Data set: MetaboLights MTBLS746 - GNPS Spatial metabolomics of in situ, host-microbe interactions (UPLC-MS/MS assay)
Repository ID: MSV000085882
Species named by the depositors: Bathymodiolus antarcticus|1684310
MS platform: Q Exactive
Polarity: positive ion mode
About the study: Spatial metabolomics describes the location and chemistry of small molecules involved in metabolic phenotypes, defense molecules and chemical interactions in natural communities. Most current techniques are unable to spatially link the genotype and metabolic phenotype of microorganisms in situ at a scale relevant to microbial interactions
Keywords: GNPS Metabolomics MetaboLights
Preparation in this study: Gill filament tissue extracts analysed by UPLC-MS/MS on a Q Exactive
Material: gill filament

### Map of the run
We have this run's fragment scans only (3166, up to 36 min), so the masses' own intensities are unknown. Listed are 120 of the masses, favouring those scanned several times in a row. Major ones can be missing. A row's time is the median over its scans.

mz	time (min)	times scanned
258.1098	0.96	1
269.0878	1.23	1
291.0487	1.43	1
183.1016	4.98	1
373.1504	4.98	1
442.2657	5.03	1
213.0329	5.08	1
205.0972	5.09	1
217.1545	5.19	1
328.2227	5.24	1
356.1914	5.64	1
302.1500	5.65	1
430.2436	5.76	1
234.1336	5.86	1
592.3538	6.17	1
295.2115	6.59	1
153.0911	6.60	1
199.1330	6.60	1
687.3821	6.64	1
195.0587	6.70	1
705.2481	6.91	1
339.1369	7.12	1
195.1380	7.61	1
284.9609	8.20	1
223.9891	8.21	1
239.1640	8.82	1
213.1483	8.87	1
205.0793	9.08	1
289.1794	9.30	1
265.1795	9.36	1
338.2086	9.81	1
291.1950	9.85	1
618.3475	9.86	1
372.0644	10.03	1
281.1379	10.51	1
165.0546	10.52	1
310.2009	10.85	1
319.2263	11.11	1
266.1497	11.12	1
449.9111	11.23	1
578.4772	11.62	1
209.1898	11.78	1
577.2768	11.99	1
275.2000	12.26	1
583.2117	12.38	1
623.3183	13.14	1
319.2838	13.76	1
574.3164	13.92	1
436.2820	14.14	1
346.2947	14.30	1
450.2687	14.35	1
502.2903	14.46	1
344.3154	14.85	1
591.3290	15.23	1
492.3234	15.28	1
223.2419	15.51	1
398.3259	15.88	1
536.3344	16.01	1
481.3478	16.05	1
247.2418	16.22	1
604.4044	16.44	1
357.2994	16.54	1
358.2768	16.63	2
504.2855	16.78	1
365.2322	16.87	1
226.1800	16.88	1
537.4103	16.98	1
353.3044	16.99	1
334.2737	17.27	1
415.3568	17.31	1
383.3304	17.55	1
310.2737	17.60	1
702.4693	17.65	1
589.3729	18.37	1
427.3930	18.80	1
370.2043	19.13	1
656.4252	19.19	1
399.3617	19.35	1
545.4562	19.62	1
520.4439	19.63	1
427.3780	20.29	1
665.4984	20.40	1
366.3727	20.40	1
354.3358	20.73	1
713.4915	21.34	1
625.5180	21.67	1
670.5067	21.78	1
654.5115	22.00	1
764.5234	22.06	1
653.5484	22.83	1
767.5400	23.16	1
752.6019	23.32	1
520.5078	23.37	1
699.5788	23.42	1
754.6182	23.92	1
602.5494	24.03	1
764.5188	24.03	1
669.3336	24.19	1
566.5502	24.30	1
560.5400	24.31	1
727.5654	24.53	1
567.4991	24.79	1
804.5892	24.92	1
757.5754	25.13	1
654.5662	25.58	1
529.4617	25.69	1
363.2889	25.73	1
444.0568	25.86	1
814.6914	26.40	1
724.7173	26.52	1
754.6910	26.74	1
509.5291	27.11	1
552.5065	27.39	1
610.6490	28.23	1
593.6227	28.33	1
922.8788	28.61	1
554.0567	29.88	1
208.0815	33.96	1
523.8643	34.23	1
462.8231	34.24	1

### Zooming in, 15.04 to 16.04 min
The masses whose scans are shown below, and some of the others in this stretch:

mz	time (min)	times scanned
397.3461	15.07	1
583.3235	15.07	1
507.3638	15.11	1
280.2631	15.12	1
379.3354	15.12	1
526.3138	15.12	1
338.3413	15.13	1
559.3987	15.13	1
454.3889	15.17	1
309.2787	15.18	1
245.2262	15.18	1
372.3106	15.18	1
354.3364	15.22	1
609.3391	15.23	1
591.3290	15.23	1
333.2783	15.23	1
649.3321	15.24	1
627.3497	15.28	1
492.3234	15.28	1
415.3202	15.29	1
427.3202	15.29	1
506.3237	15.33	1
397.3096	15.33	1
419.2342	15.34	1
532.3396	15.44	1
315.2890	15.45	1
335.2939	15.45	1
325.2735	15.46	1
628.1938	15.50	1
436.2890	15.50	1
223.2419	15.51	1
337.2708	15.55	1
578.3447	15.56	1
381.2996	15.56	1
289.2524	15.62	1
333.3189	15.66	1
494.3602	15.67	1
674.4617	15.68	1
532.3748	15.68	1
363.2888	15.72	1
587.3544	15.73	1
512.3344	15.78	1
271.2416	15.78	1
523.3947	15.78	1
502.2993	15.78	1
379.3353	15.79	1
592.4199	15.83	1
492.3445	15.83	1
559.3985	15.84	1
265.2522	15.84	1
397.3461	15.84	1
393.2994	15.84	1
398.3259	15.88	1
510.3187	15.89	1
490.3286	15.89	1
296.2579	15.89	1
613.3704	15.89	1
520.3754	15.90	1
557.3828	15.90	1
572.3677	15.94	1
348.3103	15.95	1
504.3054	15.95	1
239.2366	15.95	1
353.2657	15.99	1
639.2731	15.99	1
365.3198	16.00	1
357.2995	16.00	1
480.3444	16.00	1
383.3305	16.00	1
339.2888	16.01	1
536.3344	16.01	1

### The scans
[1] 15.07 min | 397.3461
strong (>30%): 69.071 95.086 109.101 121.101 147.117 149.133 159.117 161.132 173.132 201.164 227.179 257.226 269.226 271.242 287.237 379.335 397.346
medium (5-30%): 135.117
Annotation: The ion is C28H45O+. Estimated probability 1.00.
Assigned peaks: 69.071 C5H9+; 95.086 C7H11+; 109.101 C8H13+; 121.101 C9H13+; 135.117 C10H15+; 147.117 C11H15+; 149.133 C11H17+; 159.117 C12H15+; 161.132 C12H17+; 173.132 C13H17+; 201.164 C15H21+; 227.179 C17H23+; 257.226 C19H29+; 269.226 C20H29+; 287.237 C20H31O+; 397.346 C28H45O+ (precursor)

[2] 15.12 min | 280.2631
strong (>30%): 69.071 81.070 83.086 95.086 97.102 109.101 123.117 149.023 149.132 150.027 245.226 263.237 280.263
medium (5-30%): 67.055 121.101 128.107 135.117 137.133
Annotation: The ion is C18H34NO+. Possibly formed in the source. Estimated probability 0.97.
Assigned peaks: 67.055 C5H7+; 69.071 C5H9+; 81.070 C6H9+; 83.086 C6H11+; 95.086 C7H11+; 97.102 C7H13+; 109.101 C8H13+; 121.101 C9H13+; 123.117 C9H15+; 128.107 C7H14NO+; 135.117 C10H15+; 137.133 C10H17+; 149.132 C11H17+; 245.226 C18H29+; 263.237 C18H31O+; 280.263 C18H34NO+ (precursor)

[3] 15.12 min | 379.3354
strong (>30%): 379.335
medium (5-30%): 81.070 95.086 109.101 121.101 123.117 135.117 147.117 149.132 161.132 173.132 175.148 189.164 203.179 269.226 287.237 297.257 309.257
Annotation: The ion is C28H43+. Estimated probability 0.93.
Assigned peaks: 81.070 C6H9+; 95.086 C7H11+; 109.101 C8H13+; 121.101 C9H13+; 123.117 C9H15+; 135.117 C10H15+; 147.117 C11H15+; 149.132 C11H17+; 161.132 C12H17+; 173.132 C13H17+; 175.148 C13H19+; 189.164 C14H21+; 203.179 C15H23+; 269.226 C20H29+; 379.335 C28H43+ (precursor)

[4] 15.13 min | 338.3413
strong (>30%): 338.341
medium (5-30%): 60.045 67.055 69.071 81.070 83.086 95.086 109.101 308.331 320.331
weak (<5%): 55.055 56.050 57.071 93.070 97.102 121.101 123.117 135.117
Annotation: The ion is C22H44NO+. Estimated probability 1.00.
Assigned peaks: 55.055 C4H7+; 56.050 C3H6N+; 57.071 C4H9+; 60.045 C2H6NO+; 67.055 C5H7+; 69.071 C5H9+; 81.070 C6H9+; 83.086 C6H11+; 93.070 C7H9+; 95.086 C7H11+; 97.102 C7H13+; 109.101 C8H13+; 121.101 C9H13+; 123.117 C9H15+; 135.117 C10H15+; 338.341 C22H44NO+ (precursor)

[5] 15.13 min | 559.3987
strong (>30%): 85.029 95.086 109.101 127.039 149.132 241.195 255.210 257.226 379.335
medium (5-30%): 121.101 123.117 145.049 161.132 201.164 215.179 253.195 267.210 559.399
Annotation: The ion is C34H55O6+. Estimated probability 0.93.
Assigned peaks: 85.029 C4H5O2+; 95.086 C7H11+; 109.101 C8H13+; 121.101 C9H13+; 123.117 C9H15+; 127.039 C6H7O3+; 145.049 C6H9O4+; 149.132 C11H17+; 161.132 C12H17+; 201.164 C15H21+; 215.179 C16H23+; 241.195 C18H25+; 253.195 C19H25+; 255.210 C19H27+; 257.226 C19H29+; 267.210 C20H27+; 559.399 C34H55O6+ (precursor)

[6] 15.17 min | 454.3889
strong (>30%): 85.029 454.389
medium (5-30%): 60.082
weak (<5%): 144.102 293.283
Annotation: Fragments are those of a acylcarnitine. Mass fits CAR 20:1, C27H51NO4, as [M+H]+.
Assigned peaks: 60.082 C3H10N+; 85.029 C4H5O2+; 454.389 C27H52NO4+ (precursor)

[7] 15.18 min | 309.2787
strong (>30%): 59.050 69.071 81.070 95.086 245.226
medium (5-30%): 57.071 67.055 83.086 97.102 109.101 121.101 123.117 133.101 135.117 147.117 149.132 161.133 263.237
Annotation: Probably FA 18:2 ethyl ester, C20H36O2, as [M+H]+. Estimated probability 0.82.
Assigned peaks: 57.071 C4H9+; 59.050 C3H7O+; 67.055 C5H7+; 69.071 C5H9+; 81.070 C6H9+; 83.086 C6H11+; 95.086 C7H11+; 97.102 C7H13+; 109.101 C8H13+; 121.101 C9H13+; 123.117 C9H15+; 133.101 C10H13+; 135.117 C10H15+; 147.117 C11H15+; 149.132 C11H17+; 161.133 C12H17+; 245.226 C18H29+; 263.237 C18H31O+

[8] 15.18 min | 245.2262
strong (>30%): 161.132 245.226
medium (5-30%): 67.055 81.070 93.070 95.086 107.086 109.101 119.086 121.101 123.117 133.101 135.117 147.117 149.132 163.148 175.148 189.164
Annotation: The ion is C18H29+. Possibly formed in the source. Estimated probability 1.00.
Assigned peaks: 67.055 C5H7+; 81.070 C6H9+; 93.070 C7H9+; 95.086 C7H11+; 107.086 C8H11+; 109.101 C8H13+; 119.086 C9H11+; 121.101 C9H13+; 123.117 C9H15+; 133.101 C10H13+; 135.117 C10H15+; 147.117 C11H15+; 149.132 C11H17+; 161.132 C12H17+; 163.148 C12H19+; 175.148 C13H19+; 189.164 C14H21+; 245.226 C18H29+ (precursor)

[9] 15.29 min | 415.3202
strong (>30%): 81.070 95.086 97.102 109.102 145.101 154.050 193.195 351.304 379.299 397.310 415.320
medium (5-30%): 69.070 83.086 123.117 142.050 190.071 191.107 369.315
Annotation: The ion is C27H43O3+. Estimated probability 0.99.
Assigned peaks: 69.070 C5H9+; 81.070 C6H9+; 83.086 C6H11+; 95.086 C7H11+; 97.102 C7H13+; 109.102 C8H13+; 123.117 C9H15+; 145.101 C11H13+; 191.107 C12H15O2+; 193.195 C14H25+; 351.304 C26H39+; 397.310 C27H41O2+; 415.320 C27H43O3+ (precursor)

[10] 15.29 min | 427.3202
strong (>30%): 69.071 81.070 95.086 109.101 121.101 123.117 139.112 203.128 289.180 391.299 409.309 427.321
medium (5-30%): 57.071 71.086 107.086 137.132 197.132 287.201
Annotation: The ion is C28H43O3+. Estimated probability 1.00.
Assigned peaks: 57.071 C4H9+; 69.071 C5H9+; 71.086 C5H11+; 81.070 C6H9+; 95.086 C7H11+; 107.086 C8H11+; 109.101 C8H13+; 121.101 C9H13+; 123.117 C9H15+; 137.132 C10H17+; 139.112 C9H15O+; 197.132 C15H17+; 287.201 C19H27O2+; 289.180 C18H25O3+; 427.321 C28H43O3+ (precursor)

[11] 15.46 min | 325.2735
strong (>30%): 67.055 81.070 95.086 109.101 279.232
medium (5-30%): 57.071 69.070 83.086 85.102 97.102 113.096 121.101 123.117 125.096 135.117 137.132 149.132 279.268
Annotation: The ion is C20H37O3+. Estimated probability 1.00. Likely class: Fatty Acyls.
Assigned peaks: 57.071 C4H9+; 67.055 C5H7+; 69.070 C5H9+; 81.070 C6H9+; 83.086 C6H11+; 85.102 C6H13+; 95.086 C7H11+; 97.102 C7H13+; 109.101 C8H13+; 113.096 C7H13O+; 121.101 C9H13+; 123.117 C9H15+; 125.096 C8H13O+; 135.117 C10H15+; 137.132 C10H17+; 149.132 C11H17+; 279.232 C18H31O2+; 279.268 C19H35O+

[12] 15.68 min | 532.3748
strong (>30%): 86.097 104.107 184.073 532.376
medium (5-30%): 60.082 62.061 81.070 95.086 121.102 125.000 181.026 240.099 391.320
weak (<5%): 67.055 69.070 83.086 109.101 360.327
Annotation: Tentatively the lipid LPC O-20:3 (C28H54NO6P, [M+H]+). Estimated probability 0.75.
Assigned peaks: 60.082 C3H10N+; 62.061 C2H8NO+; 67.055 C5H7+; 81.070 C6H9+; 86.097 C5H12N+; 95.086 C7H11+; 104.107 C5H14NO+; 109.101 C8H13+; 121.102 C9H13+; 125.000 C2H6O4P+; 181.026 C5H10O5P+; 184.073 C5H15NO4P+; 240.099 C8H19NO5P+; 532.376 C28H55NO6P+ (precursor)

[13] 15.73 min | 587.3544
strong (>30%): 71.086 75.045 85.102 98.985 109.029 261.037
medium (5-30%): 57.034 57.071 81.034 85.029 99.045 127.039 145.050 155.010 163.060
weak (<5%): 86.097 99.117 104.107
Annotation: Ion C27H56O11P+, likely [M+H]+ of C27H55O11P; structure open. Estimated probability 0.98.
Assigned peaks: 57.034 C3H5O+; 57.071 C4H9+; 71.086 C5H11+; 75.045 C3H7O2+; 81.034 C5H5O+; 85.029 C4H5O2+; 85.102 C6H13+; 98.985 H4O4P+; 99.045 C5H7O2+; 99.117 C7H15+; 109.029 C6H5O2+; 127.039 C6H7O3+; 145.050 C6H9O4+; 155.010 C3H8O5P+; 163.060 C6H11O5+; 261.037 C6H14O9P+

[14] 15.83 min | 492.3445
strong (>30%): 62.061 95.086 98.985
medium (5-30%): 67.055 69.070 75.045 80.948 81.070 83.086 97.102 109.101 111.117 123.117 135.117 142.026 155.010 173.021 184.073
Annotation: Low-mass fragments fit 135.117 C10H15+, 123.117 C9H15+, 111.117 C8H15+, 109.101 C8H13+, 97.102 C7H13+, 95.086 C7H11+, 83.086 C6H11+, 81.070 C6H9+, 75.045 C3H7O2+, 69.070 C5H9+, 67.055 C5H7+.

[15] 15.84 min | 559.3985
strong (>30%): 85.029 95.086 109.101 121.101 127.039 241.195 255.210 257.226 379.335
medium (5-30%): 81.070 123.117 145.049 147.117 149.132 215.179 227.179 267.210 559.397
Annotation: The ion is C34H55O6+. Estimated probability 0.93.
Assigned peaks: 81.070 C6H9+; 85.029 C4H5O2+; 95.086 C7H11+; 109.101 C8H13+; 121.101 C9H13+; 123.117 C9H15+; 127.039 C6H7O3+; 145.049 C6H9O4+; 147.117 C11H15+; 149.132 C11H17+; 215.179 C16H23+; 227.179 C17H23+; 241.195 C18H25+; 255.210 C19H27+; 257.226 C19H29+; 267.210 C20H27+; 559.397 C34H55O6+ (precursor)

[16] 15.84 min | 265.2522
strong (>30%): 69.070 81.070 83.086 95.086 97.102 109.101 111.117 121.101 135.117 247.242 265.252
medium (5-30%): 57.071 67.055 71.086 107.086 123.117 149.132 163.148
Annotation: The ion is C18H33O+. Estimated probability 0.99.
Assigned peaks: 57.071 C4H9+; 67.055 C5H7+; 69.070 C5H9+; 71.086 C5H11+; 81.070 C6H9+; 83.086 C6H11+; 95.086 C7H11+; 97.102 C7H13+; 107.086 C8H11+; 109.101 C8H13+; 111.117 C8H15+; 121.101 C9H13+; 123.117 C9H15+; 135.117 C10H15+; 149.132 C11H17+; 163.148 C12H19+; 247.242 C18H31+; 265.252 C18H33O+ (precursor)

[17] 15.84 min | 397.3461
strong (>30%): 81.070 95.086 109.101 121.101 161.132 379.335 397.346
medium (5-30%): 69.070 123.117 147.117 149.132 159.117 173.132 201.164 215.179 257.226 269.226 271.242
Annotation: The ion is C28H45O+. Estimated probability 1.00.
Assigned peaks: 69.070 C5H9+; 81.070 C6H9+; 95.086 C7H11+; 109.101 C8H13+; 121.101 C9H13+; 123.117 C9H15+; 147.117 C11H15+; 149.132 C11H17+; 159.117 C12H15+; 161.132 C12H17+; 173.132 C13H17+; 201.164 C15H21+; 215.179 C16H23+; 257.226 C19H29+; 269.226 C20H29+; 397.346 C28H45O+ (precursor)

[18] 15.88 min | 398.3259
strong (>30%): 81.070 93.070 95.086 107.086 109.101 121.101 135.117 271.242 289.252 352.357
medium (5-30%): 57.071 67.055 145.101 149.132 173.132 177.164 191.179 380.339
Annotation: The ion is C23H44NO4+. Estimated probability 1.00.
Assigned peaks: 57.071 C4H9+; 67.055 C5H7+; 81.070 C6H9+; 93.070 C7H9+; 95.086 C7H11+; 107.086 C8H11+; 109.101 C8H13+; 121.101 C9H13+; 135.117 C10H15+; 145.101 C11H13+; 149.132 C11H17+; 173.132 C13H17+; 177.164 C13H21+; 191.179 C14H23+; 271.242 C20H31+

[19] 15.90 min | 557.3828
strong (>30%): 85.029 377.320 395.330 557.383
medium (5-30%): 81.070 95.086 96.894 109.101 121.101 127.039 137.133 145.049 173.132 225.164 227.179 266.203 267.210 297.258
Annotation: The ion is C34H53O6+.

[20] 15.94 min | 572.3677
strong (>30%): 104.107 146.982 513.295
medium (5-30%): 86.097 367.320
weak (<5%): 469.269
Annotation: Ion C28H56NNaO7P+, likely [M+Na]+ of C28H56NO7P; structure open. Estimated probability 0.99.
Assigned peaks: 86.097 C5H12N+; 104.107 C5H14NO+; 146.982 C2H5NaO4P+; 367.320 C21H44NaO3+

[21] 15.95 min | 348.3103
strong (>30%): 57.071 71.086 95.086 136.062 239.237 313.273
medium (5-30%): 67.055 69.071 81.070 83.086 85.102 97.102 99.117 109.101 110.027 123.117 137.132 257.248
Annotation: The ion is C19H42NO4+. Estimated probability 1.00.
Assigned peaks: 57.071 C4H9+; 67.055 C5H7+; 69.071 C5H9+; 71.086 C5H11+; 81.070 C6H9+; 83.086 C6H11+; 85.102 C6H13+; 95.086 C7H11+; 97.102 C7H13+; 99.117 C7H15+; 109.101 C8H13+; 123.117 C9H15+; 137.132 C10H17+; 239.237 C16H31O+; 257.248 C16H33O2+

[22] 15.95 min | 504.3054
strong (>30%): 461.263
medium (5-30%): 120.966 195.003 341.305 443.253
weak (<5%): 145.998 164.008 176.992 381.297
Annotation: C23H48NO7P, seen as [M+Na]+: LPE 18:0.
Assigned peaks: 145.998 C2H6NNaO3P+; 164.008 C2H8NNaO4P+; 176.992 C3H7NaO5P+; 195.003 C3H9NaO6P+; 461.263 C21H43NaO7P+

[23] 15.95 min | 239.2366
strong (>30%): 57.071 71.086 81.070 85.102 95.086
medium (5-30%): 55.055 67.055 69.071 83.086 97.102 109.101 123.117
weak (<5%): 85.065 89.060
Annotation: The ion is C16H31O+. Estimated probability 1.00. Likely class: Fatty Acyls.
Assigned peaks: 55.055 C4H7+; 57.071 C4H9+; 67.055 C5H7+; 69.071 C5H9+; 71.086 C5H11+; 81.070 C6H9+; 83.086 C6H11+; 85.102 C6H13+; 95.086 C7H11+; 97.102 C7H13+; 109.101 C8H13+; 123.117 C9H15+

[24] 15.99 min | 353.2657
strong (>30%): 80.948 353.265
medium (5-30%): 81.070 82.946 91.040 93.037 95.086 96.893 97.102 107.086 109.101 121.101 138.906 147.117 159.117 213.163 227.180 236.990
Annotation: The ion is C19H38NaO4+. Another ion of the same compound would help confirm this.

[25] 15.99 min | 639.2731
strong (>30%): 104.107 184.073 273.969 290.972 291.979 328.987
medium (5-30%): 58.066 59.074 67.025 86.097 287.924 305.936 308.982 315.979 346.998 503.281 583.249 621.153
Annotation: Low-mass fragments fit 104.107 C5H14NO+, 86.097 C5H12N+. Often a marker: 104.107 (choline); isomers are possible.

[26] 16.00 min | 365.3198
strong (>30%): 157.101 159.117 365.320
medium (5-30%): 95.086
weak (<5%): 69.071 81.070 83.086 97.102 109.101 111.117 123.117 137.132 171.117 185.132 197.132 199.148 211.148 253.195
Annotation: Tentative composition C27H41+. Estimated probability 0.78.
Assigned peaks: 69.071 C5H9+; 81.070 C6H9+; 83.086 C6H11+; 95.086 C7H11+; 97.102 C7H13+; 109.101 C8H13+; 111.117 C8H15+; 123.117 C9H15+; 137.132 C10H17+; 157.101 C12H13+; 159.117 C12H15+; 171.117 C13H15+; 197.132 C15H17+; 211.148 C16H19+; 253.195 C19H25+; 365.320 C27H41+ (precursor)

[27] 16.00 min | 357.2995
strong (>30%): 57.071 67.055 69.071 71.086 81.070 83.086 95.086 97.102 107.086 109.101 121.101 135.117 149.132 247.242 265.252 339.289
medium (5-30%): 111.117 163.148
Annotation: [M+H]+ of MG 18:1, C21H40O4. Estimated probability 0.97.
Assigned peaks: 57.071 C4H9+; 67.055 C5H7+; 69.071 C5H9+; 71.086 C5H11+; 81.070 C6H9+; 83.086 C6H11+; 95.086 C7H11+; 97.102 C7H13+; 107.086 C8H11+; 109.101 C8H13+; 111.117 C8H15+; 121.101 C9H13+; 135.117 C10H15+; 149.132 C11H17+; 163.148 C12H19+; 247.242 C18H31+; 265.252 C18H33O+

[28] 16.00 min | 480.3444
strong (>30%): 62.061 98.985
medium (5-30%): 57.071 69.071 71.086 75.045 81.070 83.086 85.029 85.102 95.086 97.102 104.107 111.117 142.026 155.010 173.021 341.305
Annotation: Probably LPE O-19:1, C24H50NO6P, as [M+H]+. Estimated probability 0.78.
Assigned peaks: 57.071 C4H9+; 62.061 C2H8NO+; 69.071 C5H9+; 71.086 C5H11+; 75.045 C3H7O2+; 81.070 C6H9+; 83.086 C6H11+; 85.029 C4H5O2+; 85.102 C6H13+; 95.086 C7H11+; 97.102 C7H13+; 98.985 H4O4P+; 104.107 C5H14NO+; 111.117 C8H15+; 142.026 C2H9NO4P+; 155.010 C3H8O5P+; 173.021 C3H10O6P+; 341.305 C21H41O3+

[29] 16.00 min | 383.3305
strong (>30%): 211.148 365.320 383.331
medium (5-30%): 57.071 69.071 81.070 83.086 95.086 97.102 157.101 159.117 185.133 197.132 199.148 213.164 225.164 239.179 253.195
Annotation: The ion is C27H43O+. Estimated probability 1.00.
Assigned peaks: 57.071 C4H9+; 69.071 C5H9+; 81.070 C6H9+; 83.086 C6H11+; 95.086 C7H11+; 97.102 C7H13+; 157.101 C12H13+; 159.117 C12H15+; 185.133 C14H17+; 197.132 C15H17+; 199.148 C15H19+; 211.148 C16H19+; 213.164 C16H21+; 225.164 C17H21+; 239.179 C18H23+; 253.195 C19H25+; 365.320 C27H41+; 383.331 C27H43O+ (precursor)

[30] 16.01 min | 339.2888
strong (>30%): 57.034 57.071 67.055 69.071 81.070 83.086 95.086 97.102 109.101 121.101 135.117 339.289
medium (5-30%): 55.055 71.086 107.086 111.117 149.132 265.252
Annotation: Elutes with scan 27, and the two masses fit one molecule, C21H40O4, as [M+H]+ there and [M+H-H2O]+ here. So this ion is probably C21H39O3+.
Assigned peaks: 55.055 C4H7+; 57.034 C3H5O+; 57.071 C4H9+; 67.055 C5H7+; 69.071 C5H9+; 71.086 C5H11+; 81.070 C6H9+; 83.086 C6H11+; 95.086 C7H11+; 97.102 C7H13+; 107.086 C8H11+; 109.101 C8H13+; 111.117 C8H15+; 121.101 C9H13+; 135.117 C10H15+; 149.132 C11H17+; 265.252 C18H33O+; 339.289 C21H39O3+ (precursor)

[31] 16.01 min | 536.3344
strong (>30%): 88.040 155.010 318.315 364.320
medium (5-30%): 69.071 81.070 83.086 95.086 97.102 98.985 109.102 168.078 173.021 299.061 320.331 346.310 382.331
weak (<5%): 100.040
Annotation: Tentative composition C26H51NO8P+.

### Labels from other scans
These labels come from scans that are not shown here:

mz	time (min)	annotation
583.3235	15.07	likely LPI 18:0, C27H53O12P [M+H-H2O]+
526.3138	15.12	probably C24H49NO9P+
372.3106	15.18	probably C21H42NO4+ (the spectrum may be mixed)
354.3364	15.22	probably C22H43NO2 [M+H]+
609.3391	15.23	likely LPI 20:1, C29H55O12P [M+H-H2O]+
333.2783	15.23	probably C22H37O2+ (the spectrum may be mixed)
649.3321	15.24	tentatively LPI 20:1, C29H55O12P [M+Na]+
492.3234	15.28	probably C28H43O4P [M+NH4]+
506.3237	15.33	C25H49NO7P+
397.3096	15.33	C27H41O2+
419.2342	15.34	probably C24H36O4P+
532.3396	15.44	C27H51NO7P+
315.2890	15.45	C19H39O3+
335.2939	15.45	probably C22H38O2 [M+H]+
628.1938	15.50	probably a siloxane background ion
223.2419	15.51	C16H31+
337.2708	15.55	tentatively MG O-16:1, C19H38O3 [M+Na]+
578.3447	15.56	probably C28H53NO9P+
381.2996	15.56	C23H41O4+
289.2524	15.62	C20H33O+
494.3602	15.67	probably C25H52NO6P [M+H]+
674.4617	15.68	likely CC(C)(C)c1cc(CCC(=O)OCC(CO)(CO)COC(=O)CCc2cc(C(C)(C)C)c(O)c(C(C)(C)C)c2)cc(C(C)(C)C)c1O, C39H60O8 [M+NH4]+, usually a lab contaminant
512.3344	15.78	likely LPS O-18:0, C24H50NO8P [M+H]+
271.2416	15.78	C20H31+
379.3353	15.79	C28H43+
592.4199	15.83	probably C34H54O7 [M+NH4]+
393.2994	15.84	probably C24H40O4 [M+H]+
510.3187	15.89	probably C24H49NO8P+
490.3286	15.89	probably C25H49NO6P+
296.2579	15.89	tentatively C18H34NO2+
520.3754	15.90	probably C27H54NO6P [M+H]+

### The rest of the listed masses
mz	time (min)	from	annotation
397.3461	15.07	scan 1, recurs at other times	C28H45O+ (perhaps background, or a peak's tail)
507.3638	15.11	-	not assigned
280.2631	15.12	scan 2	C18H34NO+
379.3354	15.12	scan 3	C28H43+
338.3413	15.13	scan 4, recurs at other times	C22H44NO+ (perhaps background, or a peak's tail)
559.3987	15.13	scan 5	C34H55O6+
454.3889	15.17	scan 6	CAR 20:1, C27H51NO4 [M+H]+
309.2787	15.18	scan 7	likely FA 18:2 ethyl ester, C20H36O2 [M+H]+
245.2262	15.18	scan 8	C18H29+
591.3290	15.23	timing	probably [M+H-2H2O]+ of the molecule that gives 609.3391 (likely LPI 20:1)
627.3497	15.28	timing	probably [M+H]+ of the molecule that gives 609.3391 (likely LPI 20:1)
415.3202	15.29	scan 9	C27H43O3+
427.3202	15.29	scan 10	C28H43O3+
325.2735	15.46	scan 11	C20H37O3+
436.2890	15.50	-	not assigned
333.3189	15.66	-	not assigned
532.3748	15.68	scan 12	tentatively LPC O-20:3, C28H54NO6P [M+H]+
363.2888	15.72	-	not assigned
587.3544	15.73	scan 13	probably C27H55O11P [M+H]+
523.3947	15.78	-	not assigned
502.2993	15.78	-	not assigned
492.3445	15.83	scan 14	not assigned
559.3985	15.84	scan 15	C34H55O6+
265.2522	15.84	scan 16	C18H33O+
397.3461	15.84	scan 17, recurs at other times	C28H45O+ (perhaps background, or a peak's tail)
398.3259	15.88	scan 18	C23H44NO4+
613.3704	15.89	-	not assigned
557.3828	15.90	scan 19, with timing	probably [M+H-H2O]+ of the molecule that gives 592.4199 (C34H54O7)
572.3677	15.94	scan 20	probably C28H56NO7P [M+Na]+
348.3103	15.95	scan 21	C19H42NO4+
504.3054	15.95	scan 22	putatively LPE 18:0, C23H48NO7P [M+Na]+
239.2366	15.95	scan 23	C16H31O+
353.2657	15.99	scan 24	probably C19H38NaO4+
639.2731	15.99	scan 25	not assigned
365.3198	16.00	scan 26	tentatively C27H41+
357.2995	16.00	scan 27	MG 18:1, C21H40O4 [M+H]+
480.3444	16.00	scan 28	likely LPE O-19:1, C24H50NO6P [M+H]+
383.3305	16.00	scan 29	C27H43O+
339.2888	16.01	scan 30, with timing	probably [M+H-H2O]+ of the molecule that gives 357.2995 (MG 18:1)
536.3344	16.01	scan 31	tentatively C26H51NO8P+

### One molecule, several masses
- At 15.23 min, 3 masses probably come from one molecule, likely LPI 20:1 (C29H55O12P): 609.3391 [M+H-H2O]+, 627.3497 [M+H]+ and 591.3290 [M+H-2H2O]+.
- At 15.83 min, 2 masses probably come from one molecule, C34H54O7: 592.4199 [M+NH4]+ and 557.3828 [M+H-H2O]+.
- At 16.00 min, 2 masses probably come from one molecule, MG 18:1 (C21H40O4): 357.2995 [M+H]+ and 339.2888 [M+H-H2O]+.